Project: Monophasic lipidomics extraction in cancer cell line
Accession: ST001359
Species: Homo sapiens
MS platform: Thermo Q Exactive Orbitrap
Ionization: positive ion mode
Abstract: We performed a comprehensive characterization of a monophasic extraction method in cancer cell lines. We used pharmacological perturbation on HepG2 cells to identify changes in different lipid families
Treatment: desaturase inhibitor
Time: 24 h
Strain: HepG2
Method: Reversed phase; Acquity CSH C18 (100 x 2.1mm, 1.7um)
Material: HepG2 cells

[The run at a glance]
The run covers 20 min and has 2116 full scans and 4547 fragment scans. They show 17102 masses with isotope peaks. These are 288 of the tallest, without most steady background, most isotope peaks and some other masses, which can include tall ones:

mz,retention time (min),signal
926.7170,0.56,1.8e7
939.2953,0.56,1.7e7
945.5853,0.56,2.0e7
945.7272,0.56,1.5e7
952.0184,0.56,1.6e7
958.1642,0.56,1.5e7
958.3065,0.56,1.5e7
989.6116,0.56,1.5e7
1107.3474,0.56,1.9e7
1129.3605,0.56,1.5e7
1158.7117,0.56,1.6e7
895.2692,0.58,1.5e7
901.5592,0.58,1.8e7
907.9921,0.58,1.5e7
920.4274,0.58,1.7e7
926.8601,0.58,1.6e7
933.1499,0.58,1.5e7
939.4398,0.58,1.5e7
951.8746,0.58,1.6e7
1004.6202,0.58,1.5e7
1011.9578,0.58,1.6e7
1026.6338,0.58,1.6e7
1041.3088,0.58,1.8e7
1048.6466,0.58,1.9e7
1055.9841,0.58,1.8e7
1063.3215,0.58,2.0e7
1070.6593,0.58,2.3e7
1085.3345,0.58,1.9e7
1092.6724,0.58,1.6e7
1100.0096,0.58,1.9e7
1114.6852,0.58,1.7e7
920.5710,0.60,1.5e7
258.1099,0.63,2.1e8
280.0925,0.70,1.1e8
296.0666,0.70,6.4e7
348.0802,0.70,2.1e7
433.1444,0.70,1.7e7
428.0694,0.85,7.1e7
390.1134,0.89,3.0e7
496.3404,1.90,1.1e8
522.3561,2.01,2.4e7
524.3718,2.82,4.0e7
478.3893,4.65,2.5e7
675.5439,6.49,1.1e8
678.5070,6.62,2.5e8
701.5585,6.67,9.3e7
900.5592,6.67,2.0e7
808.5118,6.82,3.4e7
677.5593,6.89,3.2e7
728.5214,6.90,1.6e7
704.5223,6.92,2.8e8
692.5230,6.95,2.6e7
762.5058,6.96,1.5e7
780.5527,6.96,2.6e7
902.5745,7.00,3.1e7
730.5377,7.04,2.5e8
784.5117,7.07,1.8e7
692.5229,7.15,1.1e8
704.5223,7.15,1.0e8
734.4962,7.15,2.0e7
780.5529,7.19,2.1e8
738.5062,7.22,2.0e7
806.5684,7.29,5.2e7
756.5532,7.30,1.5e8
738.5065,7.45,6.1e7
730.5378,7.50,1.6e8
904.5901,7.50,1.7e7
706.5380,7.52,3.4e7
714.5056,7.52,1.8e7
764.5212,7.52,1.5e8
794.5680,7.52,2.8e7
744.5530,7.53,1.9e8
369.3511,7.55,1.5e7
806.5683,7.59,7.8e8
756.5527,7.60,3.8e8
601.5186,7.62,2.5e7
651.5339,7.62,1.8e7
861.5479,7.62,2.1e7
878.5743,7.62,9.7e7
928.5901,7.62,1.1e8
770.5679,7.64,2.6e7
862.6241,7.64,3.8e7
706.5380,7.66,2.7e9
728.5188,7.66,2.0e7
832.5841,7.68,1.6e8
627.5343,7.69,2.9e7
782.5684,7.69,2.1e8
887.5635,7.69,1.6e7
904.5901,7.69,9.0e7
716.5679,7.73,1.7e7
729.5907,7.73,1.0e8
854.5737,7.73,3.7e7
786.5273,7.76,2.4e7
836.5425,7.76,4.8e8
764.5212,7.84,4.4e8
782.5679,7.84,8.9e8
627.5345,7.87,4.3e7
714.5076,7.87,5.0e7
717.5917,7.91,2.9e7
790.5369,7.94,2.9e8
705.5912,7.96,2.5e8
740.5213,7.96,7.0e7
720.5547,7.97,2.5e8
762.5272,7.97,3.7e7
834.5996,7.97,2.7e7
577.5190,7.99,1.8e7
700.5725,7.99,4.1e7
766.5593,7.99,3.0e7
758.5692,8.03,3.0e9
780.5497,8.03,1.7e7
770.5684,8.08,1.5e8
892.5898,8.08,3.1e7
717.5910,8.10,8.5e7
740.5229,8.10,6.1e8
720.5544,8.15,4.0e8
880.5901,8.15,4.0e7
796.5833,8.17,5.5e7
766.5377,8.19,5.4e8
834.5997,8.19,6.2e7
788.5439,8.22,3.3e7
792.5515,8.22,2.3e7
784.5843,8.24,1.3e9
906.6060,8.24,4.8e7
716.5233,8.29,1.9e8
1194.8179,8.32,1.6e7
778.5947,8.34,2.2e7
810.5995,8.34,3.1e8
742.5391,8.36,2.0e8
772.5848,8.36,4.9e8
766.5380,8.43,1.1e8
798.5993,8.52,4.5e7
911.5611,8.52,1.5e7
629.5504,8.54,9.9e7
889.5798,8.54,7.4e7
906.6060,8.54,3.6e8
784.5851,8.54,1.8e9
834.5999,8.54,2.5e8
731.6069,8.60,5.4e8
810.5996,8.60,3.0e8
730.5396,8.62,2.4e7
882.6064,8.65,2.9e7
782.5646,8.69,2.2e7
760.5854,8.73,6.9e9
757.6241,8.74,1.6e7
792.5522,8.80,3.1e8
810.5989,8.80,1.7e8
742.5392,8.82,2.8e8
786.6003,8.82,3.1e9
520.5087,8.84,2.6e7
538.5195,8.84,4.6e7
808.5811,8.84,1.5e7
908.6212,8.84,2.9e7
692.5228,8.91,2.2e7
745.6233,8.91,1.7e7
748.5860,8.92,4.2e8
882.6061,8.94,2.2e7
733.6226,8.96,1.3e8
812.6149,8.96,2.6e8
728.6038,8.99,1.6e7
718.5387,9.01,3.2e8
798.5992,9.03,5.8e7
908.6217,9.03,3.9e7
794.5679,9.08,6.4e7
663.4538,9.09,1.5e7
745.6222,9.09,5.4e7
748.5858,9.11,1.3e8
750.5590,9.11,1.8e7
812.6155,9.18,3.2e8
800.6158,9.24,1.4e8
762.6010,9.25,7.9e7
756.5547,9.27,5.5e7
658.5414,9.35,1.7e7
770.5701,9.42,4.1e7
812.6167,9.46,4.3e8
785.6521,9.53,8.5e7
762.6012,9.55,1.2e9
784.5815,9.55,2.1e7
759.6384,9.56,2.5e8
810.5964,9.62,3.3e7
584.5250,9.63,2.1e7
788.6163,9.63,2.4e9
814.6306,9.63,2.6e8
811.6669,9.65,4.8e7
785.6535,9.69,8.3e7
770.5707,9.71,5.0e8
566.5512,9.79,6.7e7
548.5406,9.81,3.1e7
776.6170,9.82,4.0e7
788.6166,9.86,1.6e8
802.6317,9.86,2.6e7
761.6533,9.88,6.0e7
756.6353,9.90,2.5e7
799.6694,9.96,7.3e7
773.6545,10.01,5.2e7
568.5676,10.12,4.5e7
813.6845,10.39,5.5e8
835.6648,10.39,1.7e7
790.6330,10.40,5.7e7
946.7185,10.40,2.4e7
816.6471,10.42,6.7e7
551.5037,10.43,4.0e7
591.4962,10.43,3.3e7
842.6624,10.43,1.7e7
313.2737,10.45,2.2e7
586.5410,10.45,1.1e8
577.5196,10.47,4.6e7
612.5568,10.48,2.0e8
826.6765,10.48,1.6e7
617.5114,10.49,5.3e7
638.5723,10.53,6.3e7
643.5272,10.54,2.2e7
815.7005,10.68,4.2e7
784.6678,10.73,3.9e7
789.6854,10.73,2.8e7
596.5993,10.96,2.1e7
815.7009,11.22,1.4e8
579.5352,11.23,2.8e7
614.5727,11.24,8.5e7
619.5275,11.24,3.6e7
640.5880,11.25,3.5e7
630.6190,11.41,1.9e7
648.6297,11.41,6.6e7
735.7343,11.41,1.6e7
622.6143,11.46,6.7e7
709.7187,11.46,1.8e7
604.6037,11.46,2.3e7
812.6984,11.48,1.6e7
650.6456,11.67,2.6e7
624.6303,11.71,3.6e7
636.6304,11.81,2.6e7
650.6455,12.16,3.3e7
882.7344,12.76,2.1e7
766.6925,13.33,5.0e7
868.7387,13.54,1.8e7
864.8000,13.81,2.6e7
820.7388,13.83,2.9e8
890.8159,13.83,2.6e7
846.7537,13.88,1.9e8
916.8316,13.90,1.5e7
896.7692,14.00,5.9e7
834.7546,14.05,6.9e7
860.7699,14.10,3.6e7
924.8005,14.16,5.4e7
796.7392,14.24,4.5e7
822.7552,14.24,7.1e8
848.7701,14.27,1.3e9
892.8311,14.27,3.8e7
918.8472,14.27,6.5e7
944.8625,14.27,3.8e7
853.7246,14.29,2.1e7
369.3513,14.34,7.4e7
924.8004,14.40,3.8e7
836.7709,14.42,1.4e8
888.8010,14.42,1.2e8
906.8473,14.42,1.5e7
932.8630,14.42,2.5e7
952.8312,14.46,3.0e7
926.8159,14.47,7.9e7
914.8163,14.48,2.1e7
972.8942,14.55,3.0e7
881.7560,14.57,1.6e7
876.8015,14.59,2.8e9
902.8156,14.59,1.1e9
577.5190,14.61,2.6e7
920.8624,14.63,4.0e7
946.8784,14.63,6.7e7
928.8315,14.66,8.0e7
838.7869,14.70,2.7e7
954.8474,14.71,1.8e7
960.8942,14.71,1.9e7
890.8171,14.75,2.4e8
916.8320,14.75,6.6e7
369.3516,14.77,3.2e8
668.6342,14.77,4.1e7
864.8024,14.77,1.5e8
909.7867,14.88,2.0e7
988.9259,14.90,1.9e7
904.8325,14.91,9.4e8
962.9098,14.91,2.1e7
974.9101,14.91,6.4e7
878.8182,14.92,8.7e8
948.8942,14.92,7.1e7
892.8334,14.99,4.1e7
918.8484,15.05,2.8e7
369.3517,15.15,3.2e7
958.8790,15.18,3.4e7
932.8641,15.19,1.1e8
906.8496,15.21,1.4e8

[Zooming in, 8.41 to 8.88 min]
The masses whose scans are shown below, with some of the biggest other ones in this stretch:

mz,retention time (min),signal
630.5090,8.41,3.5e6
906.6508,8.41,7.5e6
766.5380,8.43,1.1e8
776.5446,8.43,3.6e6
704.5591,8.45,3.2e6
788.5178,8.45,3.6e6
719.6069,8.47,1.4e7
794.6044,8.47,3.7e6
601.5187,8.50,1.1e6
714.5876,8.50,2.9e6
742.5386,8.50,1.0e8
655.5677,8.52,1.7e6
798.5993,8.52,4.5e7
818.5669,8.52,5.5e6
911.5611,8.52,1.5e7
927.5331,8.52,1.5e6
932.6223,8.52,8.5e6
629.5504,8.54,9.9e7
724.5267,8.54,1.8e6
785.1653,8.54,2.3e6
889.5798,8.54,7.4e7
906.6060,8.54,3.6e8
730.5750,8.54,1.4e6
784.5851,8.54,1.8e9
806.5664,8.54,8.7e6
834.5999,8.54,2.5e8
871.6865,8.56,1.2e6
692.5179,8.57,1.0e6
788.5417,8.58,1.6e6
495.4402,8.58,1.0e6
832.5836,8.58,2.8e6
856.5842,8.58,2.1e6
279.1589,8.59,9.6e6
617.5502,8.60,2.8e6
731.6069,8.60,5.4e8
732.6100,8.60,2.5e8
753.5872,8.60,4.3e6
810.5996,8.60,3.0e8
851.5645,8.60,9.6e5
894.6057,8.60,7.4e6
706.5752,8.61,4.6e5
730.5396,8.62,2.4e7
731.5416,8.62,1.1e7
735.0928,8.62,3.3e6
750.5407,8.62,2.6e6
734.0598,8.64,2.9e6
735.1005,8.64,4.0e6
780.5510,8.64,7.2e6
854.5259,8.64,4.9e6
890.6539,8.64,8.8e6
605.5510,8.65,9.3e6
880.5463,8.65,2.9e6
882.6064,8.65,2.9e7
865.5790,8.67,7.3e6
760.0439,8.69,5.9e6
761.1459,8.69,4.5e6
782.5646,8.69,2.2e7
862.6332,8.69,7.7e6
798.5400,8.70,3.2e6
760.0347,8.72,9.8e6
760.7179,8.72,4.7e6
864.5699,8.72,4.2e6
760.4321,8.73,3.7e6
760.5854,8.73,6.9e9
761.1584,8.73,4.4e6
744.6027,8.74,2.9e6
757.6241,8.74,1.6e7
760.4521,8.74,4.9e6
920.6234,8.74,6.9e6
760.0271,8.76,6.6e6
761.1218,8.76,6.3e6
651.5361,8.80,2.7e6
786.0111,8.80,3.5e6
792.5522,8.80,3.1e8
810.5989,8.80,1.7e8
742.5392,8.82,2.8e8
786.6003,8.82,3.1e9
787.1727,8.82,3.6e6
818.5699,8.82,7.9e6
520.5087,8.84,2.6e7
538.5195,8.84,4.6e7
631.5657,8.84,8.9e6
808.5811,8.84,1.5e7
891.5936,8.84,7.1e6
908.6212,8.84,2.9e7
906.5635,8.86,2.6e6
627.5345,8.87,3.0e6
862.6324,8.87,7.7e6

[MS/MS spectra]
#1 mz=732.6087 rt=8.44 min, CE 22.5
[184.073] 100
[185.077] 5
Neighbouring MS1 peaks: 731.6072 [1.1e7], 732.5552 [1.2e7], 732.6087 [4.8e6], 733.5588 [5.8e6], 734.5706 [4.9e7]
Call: Composition C41H84N2O6P+; not identified further. The selected precursor is its M+1 isotope peak. (p = 0.98) The spectrum may be mixed.

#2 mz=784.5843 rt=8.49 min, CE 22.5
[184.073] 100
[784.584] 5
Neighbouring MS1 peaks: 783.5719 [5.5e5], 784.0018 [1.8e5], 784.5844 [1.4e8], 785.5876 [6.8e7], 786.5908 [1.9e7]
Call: Probably PC 36:3, C44H82NO8P, as [M+H]+. (p = 0.79).
Annotated peaks: 184.073 C5H15NO4P+; 784.584 C44H83NO8P+ precursor

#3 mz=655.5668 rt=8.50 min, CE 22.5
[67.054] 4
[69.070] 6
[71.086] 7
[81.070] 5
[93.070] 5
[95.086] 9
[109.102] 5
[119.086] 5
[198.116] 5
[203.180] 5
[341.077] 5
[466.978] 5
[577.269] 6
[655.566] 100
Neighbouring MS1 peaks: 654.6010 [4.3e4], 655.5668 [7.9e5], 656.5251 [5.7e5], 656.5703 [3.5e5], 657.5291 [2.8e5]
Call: Best ion formula, uncertain: C43H75O4+.
Annotated peaks: 67.054 C5H7+; 69.070 C5H9+; 71.086 C5H11+; 81.070 C6H9+; 93.070 C7H9+; 95.086 C7H11+; 109.102 C8H13+; 119.086 C9H11+; 203.180 C15H23+; 655.566 C43H75O4+ precursor

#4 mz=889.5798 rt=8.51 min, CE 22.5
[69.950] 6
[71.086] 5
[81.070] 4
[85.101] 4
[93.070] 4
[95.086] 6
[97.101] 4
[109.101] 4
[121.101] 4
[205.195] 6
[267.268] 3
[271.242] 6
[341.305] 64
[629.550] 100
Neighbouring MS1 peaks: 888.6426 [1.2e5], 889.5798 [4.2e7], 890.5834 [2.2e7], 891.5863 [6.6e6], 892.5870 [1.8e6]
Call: Tentatively the lipid PI 38:3 (C47H85O13P, [M+H]+). (p = 0.52).
Annotated peaks: 71.086 C5H11+; 81.070 C6H9+; 95.086 C7H11+; 109.101 C8H13+; 121.101 C9H13+; 205.195 C15H25+; 271.242 C20H31+; 341.305 C21H41O3+; 629.550 C41H73O4+

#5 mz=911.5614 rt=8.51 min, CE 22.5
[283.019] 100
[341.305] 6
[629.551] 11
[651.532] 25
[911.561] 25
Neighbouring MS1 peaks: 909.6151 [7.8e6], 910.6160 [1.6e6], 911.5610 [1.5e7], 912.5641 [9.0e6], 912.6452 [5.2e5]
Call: Appears at about the same time as scan 4, and the two masses fit one molecule, C47H85O13P, as [M+H]+ there and [M+Na]+ here. Lipid PI 38:3 (C47H85O13P, [M+Na]+); chains and positions are not fixed. (p = 0.96).
Annotated peaks: 283.019 C6H13NaO9P+; 341.305 C21H41O3+; 911.561 C47H85NaO13P+ precursor

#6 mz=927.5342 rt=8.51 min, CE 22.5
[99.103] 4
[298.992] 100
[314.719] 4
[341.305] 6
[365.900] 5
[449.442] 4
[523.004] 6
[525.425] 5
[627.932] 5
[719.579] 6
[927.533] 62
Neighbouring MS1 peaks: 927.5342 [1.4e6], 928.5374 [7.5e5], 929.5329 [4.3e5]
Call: Elutes with scan 5, and the two masses fit one molecule, C47H85O13P, as [M+Na]+ there and [M+K]+ here. Probably PI 38:3, C47H85O13P, as [M+K]+. This ion alone may not settle the call. (p = 0.87).
Annotated peaks: 298.992 C6H13KO9P+; 341.305 C21H41O3+; 719.579 C44H79O7+; 927.533 C47H85KO13P+ precursor

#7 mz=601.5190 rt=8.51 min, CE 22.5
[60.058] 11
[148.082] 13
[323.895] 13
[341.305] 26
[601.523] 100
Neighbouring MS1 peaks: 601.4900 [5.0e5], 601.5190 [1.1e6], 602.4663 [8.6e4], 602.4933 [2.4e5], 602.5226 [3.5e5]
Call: Best ion formula, uncertain: C39H69O4+. A better scan would help confirm this.

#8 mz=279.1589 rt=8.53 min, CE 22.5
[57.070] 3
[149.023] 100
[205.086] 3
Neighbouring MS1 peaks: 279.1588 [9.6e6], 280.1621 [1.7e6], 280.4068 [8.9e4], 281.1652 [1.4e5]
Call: Likely formula C16H22O4 ([M+H]+, ion C16H23O4+). (p = 0.77).
Structure candidates for C16H22O4 [M+H]+, most likely first: Dibutyl phthalate, CCCCOC(=O)c1ccccc1C(=O)OCCCC, p=0.44; Diisobutyl phthalate, CC(C)COC(=O)c1ccccc1C(=O)OCC(C)C, p=0.10; Butyl isobutyl phthalate, CCCCOC(=O)c1ccccc1C(=O)OCC(C)C, p=0.06; Octyl hydrogen phthalate, CCCCCCCCOC(=O)c1ccccc1C(=O)O, p=0.06; other, p=0.34
Annotated peaks: 149.023 C8H5O3+

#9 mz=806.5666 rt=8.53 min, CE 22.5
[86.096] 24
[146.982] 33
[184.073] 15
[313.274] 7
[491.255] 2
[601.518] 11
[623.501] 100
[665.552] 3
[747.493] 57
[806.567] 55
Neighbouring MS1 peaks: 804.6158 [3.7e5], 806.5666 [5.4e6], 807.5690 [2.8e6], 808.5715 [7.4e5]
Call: Elutes with scan 2, and together they fit one molecule, C44H82NO8P, as [M+H]+ there and [M+Na]+ here. Probably PC 36:3, C44H82NO8P, as [M+Na]+. (p = 0.84).
Annotated peaks: 86.096 C5H12N+; 146.982 C2H5NaO4P+; 313.274 C19H37O3+; 747.493 C41H73NaO8P+ loss of C3H9N; 806.567 C44H82NNaO8P+ precursor

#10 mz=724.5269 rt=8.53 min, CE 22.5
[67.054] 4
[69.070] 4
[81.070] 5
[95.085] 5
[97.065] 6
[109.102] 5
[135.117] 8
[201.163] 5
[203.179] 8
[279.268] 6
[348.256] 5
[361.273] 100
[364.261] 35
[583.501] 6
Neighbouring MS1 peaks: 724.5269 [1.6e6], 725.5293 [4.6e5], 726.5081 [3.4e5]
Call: Tentatively the lipid PE O-36:5 (C41H74NO7P, [M+H]+). (p = 0.53).
Annotated peaks: 67.054 C5H7+; 69.070 C5H9+; 81.070 C6H9+; 95.085 C7H11+; 97.065 C6H9O+; 109.102 C8H13+; 135.117 C10H15+; 201.163 C15H21+; 203.179 C15H23+; 279.268 C19H35O+; 361.273 C23H37O3+; 364.261 C18H39NO4P+

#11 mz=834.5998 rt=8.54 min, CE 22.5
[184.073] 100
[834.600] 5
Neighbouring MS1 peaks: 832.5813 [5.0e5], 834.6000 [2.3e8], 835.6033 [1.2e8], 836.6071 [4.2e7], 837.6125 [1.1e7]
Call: Likely formula C48H84NO8P ([M+H]+, ion C48H85NO8P+). (p = 0.87).
Annotated peaks: 184.073 C5H15NO4P+; 834.600 C48H85NO8P+ precursor

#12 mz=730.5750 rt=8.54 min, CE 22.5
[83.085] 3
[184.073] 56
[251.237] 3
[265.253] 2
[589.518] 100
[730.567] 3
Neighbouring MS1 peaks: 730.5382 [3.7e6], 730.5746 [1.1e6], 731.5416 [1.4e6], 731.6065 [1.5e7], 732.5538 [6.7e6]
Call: Best ion formula, uncertain: C41H81NO7P+. The spectrum may be mixed.
Annotated peaks: 184.073 C5H15NO4P+; 589.518 C38H69O4+; 730.567 C41H81NO7P+ precursor

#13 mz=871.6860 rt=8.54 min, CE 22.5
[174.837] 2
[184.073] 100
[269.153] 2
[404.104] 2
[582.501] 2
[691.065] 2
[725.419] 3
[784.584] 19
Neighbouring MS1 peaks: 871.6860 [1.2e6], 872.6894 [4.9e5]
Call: Best ion formula, uncertain: C49H96N2O8P+.
Annotated peaks: 184.073 C5H15NO4P+; 784.584 C44H83NO8P+ loss of C5H13N

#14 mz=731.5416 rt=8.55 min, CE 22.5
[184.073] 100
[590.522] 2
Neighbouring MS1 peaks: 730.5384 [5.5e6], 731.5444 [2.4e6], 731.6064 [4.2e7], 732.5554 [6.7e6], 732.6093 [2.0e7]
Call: Best ion formula, uncertain: C40H77NO8P+. The spectrum may be mixed.

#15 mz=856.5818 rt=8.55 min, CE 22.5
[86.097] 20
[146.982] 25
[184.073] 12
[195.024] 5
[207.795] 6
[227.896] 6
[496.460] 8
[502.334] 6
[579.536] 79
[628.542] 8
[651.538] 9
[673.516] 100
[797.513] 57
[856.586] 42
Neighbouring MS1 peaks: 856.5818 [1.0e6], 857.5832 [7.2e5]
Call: Tentatively the lipid PC 40:6 (C48H84NO8P, [M+Na]+). This ion alone may not settle the call. (p = 0.59).
Annotated peaks: 86.097 C5H12N+; 146.982 C2H5NaO4P+; 579.536 C37H71O4+; 797.513 C45H75NaO8P+ loss of C3H9N; 856.586 C48H84NNaO8P+ precursor

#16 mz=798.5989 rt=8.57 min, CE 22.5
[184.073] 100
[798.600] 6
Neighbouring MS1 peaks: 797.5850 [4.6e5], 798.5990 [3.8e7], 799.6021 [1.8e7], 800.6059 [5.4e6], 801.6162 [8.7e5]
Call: Likely formula C45H84NO8P ([M+H]+, ion C45H85NO8P+). (p = 0.86).
Annotated peaks: 184.073 C5H15NO4P+; 798.600 C45H85NO8P+ precursor

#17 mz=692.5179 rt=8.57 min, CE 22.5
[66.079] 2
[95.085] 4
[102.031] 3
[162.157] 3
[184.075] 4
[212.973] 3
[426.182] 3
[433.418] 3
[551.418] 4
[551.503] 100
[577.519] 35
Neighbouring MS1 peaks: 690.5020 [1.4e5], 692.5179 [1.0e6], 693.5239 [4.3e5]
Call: Tentatively the lipid PE 32:0 (C37H74NO8P, [M+H]+). (p = 0.65).
Annotated peaks: 95.085 C7H11+; 551.503 C35H67O4+

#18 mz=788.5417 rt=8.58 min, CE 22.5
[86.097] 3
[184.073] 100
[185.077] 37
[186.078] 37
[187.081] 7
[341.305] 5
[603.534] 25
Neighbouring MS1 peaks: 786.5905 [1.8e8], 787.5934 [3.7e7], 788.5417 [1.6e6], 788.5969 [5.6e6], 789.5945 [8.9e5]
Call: Lipid PS 36:2 (C42H78NO10P, [M+H]+); chains and positions are not fixed. (p = 0.90).
Annotated peaks: 184.073 C5H15NO4P+; 341.305 C21H41O3+; 603.534 C39H71O4+

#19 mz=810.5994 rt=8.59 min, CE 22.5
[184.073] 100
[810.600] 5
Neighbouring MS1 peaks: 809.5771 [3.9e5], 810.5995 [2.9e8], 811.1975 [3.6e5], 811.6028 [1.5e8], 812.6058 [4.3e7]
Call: Likely formula C46H84NO8P ([M+H]+, ion C46H85NO8P+). (p = 0.82).
Annotated peaks: 184.073 C5H15NO4P+; 810.600 C46H85NO8P+ precursor

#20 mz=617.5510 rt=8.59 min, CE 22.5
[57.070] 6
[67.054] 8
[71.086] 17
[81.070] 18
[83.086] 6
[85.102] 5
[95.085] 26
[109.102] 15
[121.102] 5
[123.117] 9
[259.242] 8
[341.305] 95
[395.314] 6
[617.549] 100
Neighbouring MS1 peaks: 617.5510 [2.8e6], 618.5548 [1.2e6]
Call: Best ion formula, uncertain: C40H73O4+. The call may need more than this one scan. (p = 0.51).
Annotated peaks: 57.070 C4H9+; 67.054 C5H7+; 71.086 C5H11+; 81.070 C6H9+; 83.086 C6H11+; 85.102 C6H13+; 95.085 C7H11+; 109.102 C8H13+; 121.102 C9H13+; 123.117 C9H15+; 259.242 C19H31+; 341.305 C21H41O3+; 395.314 C24H43O4+; 617.549 C40H73O4+ precursor

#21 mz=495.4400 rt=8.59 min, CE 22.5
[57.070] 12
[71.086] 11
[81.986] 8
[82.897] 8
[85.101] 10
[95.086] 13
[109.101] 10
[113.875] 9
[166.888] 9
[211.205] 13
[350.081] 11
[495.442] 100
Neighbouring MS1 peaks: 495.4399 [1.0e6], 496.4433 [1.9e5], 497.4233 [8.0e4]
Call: Best ion formula, uncertain: C31H59O4+. (p = 0.82).
Annotated peaks: 57.070 C4H9+; 71.086 C5H11+; 85.101 C6H13+; 95.086 C7H11+; 109.101 C8H13+; 211.205 C14H27O+; 495.442 C31H59O4+ precursor

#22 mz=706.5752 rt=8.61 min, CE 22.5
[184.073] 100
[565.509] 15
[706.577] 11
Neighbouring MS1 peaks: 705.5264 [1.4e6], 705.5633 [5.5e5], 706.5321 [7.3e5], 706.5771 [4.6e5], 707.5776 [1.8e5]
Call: Probably PC O-31:0, C39H80NO7P, as [M+H]+. (p = 0.81) The spectrum may be mixed.
Annotated peaks: 184.073 C5H15NO4P+; 706.577 C39H81NO7P+ precursor

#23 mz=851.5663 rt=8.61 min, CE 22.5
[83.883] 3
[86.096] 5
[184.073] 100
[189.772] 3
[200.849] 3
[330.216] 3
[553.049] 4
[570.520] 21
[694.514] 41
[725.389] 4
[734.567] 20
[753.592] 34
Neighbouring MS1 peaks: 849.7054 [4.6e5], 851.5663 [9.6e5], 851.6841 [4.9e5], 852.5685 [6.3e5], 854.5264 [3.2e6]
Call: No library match. No formula scored well. Neutral losses: H3PO4 to 753.592. By mass alone: 86.096 C5H12N+.

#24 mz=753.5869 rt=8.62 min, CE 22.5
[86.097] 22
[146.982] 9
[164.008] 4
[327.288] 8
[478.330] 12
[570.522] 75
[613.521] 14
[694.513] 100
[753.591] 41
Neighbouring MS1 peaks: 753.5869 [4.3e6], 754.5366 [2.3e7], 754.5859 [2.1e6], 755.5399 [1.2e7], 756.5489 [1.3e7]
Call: Lipid SM 36:1;O2 (C41H83N2O6P, [M+Na]+); chains and positions are not fixed. (p = 0.96).
Annotated peaks: 86.097 C5H12N+; 146.982 C2H5NaO4P+; 478.330 C24H49NO6P+; 694.513 C38H74NNaO6P+ loss of C3H9N; 753.591 C41H83N2NaO6P+ precursor

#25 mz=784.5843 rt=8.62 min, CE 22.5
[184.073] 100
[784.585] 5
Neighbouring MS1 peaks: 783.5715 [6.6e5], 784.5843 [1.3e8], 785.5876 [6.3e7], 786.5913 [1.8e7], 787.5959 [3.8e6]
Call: Probably PC 36:3, C44H82NO8P, as [M+H]+. (p = 0.79).
Annotated peaks: 184.073 C5H15NO4P+; 784.585 C44H83NO8P+ precursor

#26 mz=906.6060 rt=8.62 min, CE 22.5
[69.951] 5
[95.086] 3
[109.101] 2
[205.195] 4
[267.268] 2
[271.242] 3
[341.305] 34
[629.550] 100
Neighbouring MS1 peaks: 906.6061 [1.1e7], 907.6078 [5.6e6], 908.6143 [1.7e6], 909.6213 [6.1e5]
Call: Elutes with scan 5, and the two masses fit one molecule, C47H85O13P, as [M+Na]+ there and [M+NH4]+ here. Fragments are those of a phosphatidylinositol. Mass fits PI 38:3, C47H85O13P, as [M+NH4]+.
Annotated peaks: 341.305 C21H41O3+; 629.550 C41H73O4+

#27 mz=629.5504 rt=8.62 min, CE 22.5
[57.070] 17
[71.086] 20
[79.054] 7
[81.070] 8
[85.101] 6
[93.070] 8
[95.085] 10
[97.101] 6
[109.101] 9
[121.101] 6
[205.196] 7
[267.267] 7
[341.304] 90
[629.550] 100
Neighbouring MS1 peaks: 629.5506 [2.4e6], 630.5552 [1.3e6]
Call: Elutes with scan 4, which has this ion among its fragments, so it may be a piece broken off in the ion source. From this scan alone: Best ion formula, uncertain: C41H73O4+.
Annotated peaks: 57.070 C4H9+; 71.086 C5H11+; 79.054 C6H7+; 81.070 C6H9+; 85.101 C6H13+; 93.070 C7H9+; 95.085 C7H11+; 97.101 C7H13+; 109.101 C8H13+; 121.101 C9H13+; 205.196 C15H25+; 267.267 C18H35O+; 341.304 C21H41O3+; 629.550 C41H73O4+ precursor

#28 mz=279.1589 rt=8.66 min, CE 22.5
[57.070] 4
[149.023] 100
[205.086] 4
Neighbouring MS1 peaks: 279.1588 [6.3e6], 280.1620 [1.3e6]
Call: Likely formula C16H22O4 ([M+H]+, ion C16H23O4+). (p = 0.72).
Structure candidates for C16H22O4 [M+H]+, most likely first: Dibutyl phthalate, CCCCOC(=O)c1ccccc1C(=O)OCCCC, p=0.44; Diisobutyl phthalate, CC(C)COC(=O)c1ccccc1C(=O)OCC(C)C, p=0.09; Octyl hydrogen phthalate, CCCCCCCCOC(=O)c1ccccc1C(=O)O, p=0.06; Butyl isobutyl phthalate, CCCCOC(=O)c1ccccc1C(=O)OCC(C)C, p=0.06; other, p=0.35
Annotated peaks: 149.023 C8H5O3+

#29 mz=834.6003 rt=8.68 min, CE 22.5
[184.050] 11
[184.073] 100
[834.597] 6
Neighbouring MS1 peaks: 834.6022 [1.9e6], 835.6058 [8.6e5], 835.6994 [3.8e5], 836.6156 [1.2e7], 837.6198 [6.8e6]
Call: Level 3: PC 40:6 | C48H84NO8P | [M+H]+. Sum composition; the individual chains are not resolved.
Annotated peaks: 184.073 C5H15NO4P+; 834.597 C48H85NO8P+ precursor

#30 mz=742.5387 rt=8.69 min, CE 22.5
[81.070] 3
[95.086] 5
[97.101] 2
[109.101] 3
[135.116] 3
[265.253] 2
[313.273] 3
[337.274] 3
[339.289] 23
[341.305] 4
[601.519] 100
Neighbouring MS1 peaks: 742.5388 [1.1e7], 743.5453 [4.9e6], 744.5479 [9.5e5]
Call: Level 3: PE 36:3 | C41H76NO8P | [M+H]+. Sum composition; the individual chains are not resolved.
Annotated peaks: 95.086 C7H11+; 339.289 C21H39O3+; 341.305 C21H41O3+; 601.519 C39H69O4+

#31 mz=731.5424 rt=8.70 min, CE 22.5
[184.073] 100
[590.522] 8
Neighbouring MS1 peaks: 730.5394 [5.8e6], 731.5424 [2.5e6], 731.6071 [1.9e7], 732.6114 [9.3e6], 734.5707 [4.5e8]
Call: Composition C40H77NO8P+; not identified further. The selected precursor is its M+1 isotope peak. (p = 0.96) The spectrum may be mixed.

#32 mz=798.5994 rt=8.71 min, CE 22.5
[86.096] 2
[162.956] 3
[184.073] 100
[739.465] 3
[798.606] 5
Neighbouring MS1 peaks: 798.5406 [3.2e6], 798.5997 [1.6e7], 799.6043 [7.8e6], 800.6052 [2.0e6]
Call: Best ion formula, uncertain: C45H85NO8P+.
Annotated peaks: 184.073 C5H15NO4P+; 798.606 C45H85NO8P+ precursor

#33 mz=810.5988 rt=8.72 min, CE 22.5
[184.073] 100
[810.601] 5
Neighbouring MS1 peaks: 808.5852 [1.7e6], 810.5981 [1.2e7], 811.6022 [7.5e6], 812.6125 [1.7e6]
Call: Likely formula C46H84NO8P ([M+H]+, ion C46H85NO8P+). (p = 0.82).
Annotated peaks: 184.073 C5H15NO4P+; 810.601 C46H85NO8P+ precursor

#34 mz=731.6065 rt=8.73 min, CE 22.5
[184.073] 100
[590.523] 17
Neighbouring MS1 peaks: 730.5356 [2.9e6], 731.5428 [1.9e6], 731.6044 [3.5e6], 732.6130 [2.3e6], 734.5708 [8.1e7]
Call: Comes out with scan 24, and the two masses fit one molecule, C41H83N2O6P, as [M+Na]+ there and [M+H]+ here. That would make the ion C41H84N2O6P+.
Annotated peaks: 184.073 C5H15NO4P+

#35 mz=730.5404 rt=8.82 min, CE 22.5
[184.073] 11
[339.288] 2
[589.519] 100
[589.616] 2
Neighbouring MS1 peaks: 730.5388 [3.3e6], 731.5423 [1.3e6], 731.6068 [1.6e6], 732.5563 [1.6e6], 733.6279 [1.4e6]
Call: Composition C40H77NO8P+; not identified further. (p = 1.00).
Annotated peaks: 184.073 C5H15NO4P+; 589.519 C38H69O4+

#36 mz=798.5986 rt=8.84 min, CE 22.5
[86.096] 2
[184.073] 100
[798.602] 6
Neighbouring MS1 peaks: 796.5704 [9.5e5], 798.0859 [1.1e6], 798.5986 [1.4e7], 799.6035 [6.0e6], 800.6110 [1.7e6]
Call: Best ion formula, uncertain: C45H85NO8P+.
Annotated peaks: 184.073 C5H15NO4P+; 798.602 C45H85NO8P+ precursor

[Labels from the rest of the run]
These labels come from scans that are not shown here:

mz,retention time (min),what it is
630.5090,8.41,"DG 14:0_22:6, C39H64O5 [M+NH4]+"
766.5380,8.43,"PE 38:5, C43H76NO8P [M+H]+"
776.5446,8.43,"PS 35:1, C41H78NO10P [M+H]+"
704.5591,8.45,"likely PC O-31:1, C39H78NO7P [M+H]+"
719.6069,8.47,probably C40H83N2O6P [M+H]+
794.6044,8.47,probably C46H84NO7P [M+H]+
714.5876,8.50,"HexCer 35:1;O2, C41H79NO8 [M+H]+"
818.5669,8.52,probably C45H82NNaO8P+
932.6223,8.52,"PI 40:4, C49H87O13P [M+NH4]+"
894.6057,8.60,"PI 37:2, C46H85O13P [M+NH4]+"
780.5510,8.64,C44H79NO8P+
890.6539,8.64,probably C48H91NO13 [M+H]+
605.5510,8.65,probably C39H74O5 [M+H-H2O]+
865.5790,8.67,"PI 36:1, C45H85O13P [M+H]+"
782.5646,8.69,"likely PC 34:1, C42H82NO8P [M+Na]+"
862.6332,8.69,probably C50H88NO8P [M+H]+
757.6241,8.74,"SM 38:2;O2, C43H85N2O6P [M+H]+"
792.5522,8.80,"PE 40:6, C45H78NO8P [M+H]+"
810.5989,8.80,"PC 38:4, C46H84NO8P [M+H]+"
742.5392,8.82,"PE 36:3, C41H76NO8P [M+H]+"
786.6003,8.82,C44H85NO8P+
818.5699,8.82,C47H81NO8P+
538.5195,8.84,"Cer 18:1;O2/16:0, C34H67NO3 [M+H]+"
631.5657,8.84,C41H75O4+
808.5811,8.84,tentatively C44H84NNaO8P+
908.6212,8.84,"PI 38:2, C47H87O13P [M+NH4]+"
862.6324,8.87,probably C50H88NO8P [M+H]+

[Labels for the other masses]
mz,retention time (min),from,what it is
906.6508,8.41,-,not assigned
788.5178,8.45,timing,probably [M+Na]+ of the molecule that gives 766.5380 (PE 38:5)
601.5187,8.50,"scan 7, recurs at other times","tentatively C39H69O4+ (perhaps background, or a peak's tail)"
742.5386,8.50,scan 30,"PE 36:3, C41H76NO8P [M+H]+"
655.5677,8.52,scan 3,tentatively C43H75O4+
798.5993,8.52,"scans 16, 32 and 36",probably C45H84NO8P [M+H]+
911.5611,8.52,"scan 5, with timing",probably [M+Na]+ of the molecule that gives 906.6060 (PI 38:3)
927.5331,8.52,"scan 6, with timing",probably [M+K]+ of the molecule that gives 906.6060 (PI 38:3)
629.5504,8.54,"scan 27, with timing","C41H73O4+, probably an in-source fragment of the molecule that gives 906.6060 (PI 38:3)"
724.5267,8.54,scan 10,"tentatively PE O-36:5, C41H74NO7P [M+H]+"
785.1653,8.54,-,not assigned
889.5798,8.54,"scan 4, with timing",probably [M+H]+ of the molecule that gives 906.6060 (PI 38:3)
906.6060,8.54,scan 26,"PI 38:3, C47H85O13P [M+NH4]+"
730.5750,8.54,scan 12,tentatively C41H81NO7P+ (the spectrum may be mixed)
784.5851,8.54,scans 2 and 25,"likely PC 36:3, C44H82NO8P [M+H]+"
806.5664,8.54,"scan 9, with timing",probably [M+Na]+ of the molecule that gives 784.5851 (likely PC 36:3)
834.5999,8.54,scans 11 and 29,"PC 40:6, C48H84NO8P [M+H]+"
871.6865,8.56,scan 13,tentatively C49H96N2O8P+
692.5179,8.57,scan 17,"tentatively PE 32:0, C37H74NO8P [M+H]+"
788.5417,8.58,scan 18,"PS 36:2, C42H78NO10P [M+H]+"
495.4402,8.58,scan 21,tentatively C31H59O4+
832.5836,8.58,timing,probably [M+Na]+ of the molecule that gives 810.5996 (C46H84NO8P)
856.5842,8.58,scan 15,"tentatively PC 40:6, C48H84NO8P [M+Na]+"
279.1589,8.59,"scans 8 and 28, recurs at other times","probably C16H22O4 [M+H]+ (perhaps background, or a peak's tail)"
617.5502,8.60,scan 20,tentatively C40H73O4+
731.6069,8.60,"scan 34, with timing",probably [M+H]+ of the molecule that gives 753.5872 (SM 36:1;O2)
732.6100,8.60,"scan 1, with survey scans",probably an isotope peak of 731.6069
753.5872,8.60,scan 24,"SM 36:1;O2, C41H83N2O6P [M+Na]+"
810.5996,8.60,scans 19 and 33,probably C46H84NO8P [M+H]+
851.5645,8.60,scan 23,not assigned
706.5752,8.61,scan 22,"likely PC O-31:0, C39H80NO7P [M+H]+ (the spectrum may be mixed)"
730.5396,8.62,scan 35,C40H77NO8P+
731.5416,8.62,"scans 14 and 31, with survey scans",probably an isotope peak of 730.5396
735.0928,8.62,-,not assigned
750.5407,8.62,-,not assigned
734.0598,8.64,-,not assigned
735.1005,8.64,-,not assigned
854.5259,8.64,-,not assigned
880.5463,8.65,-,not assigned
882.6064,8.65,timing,probably [M+NH4]+ of the molecule that gives 865.5790 (PI 36:1)
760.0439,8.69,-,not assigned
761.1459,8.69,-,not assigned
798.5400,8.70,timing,probably [M+K]+ of the molecule that gives 782.5646 (likely PC 34:1)
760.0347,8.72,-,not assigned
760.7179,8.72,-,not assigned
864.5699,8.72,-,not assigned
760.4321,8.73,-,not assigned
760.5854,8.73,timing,probably [M+H]+ of the molecule that gives 782.5646 (likely PC 34:1)
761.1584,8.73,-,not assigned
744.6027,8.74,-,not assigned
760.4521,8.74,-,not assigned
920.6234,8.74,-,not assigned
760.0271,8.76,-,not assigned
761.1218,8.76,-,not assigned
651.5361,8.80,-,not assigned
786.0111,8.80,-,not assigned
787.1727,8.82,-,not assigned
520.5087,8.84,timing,probably [M+H-H2O]+ of the molecule that gives 538.5195 (Cer 18:1;O2/16:0)
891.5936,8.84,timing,probably [M+H]+ of the molecule that gives 908.6212 (PI 38:2)
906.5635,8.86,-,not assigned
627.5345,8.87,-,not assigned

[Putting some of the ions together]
- At 8.43 min, 2 masses probably come from one molecule, PE 38:5 (C43H76NO8P): 766.5380 [M+H]+ and 788.5178 [M+Na]+.
- At 8.54 min, 5 masses probably come from one molecule, PI 38:3 (C47H85O13P): 906.6060 [M+NH4]+, 889.5798 [M+H]+, 911.5611 [M+Na]+, 927.5331 [M+K]+ and 629.5504 fragment.
- At 8.54 min, 2 masses probably come from one molecule, likely PC 36:3 (C44H82NO8P): 784.5851 [M+H]+ and 806.5664 [M+Na]+.
- At 8.60 min, 2 masses probably come from one molecule, SM 36:1;O2 (C41H83N2O6P): 753.5872 [M+Na]+ and 731.6069 [M+H]+.
- At 8.60 min, 2 masses probably come from one molecule, C46H84NO8P: 810.5996 [M+H]+ and 832.5836 [M+Na]+.
- At 8.67 min, 2 masses probably come from one molecule, PI 36:1 (C45H85O13P): 865.5790 [M+H]+ and 882.6064 [M+NH4]+.
- At 8.69 min, 3 masses probably come from one molecule, likely PC 34:1 (C42H82NO8P): 782.5646 [M+Na]+, 760.5854 [M+H]+ and 798.5400 [M+K]+.
- At 8.84 min, 2 masses probably come from one molecule, Cer 18:1;O2/16:0 (C34H67NO3): 538.5195 [M+H]+ and 520.5087 [M+H-H2O]+.
- At 8.84 min, 2 masses probably come from one molecule, PI 38:2 (C47H87O13P): 908.6212 [M+NH4]+ and 891.5936 [M+H]+.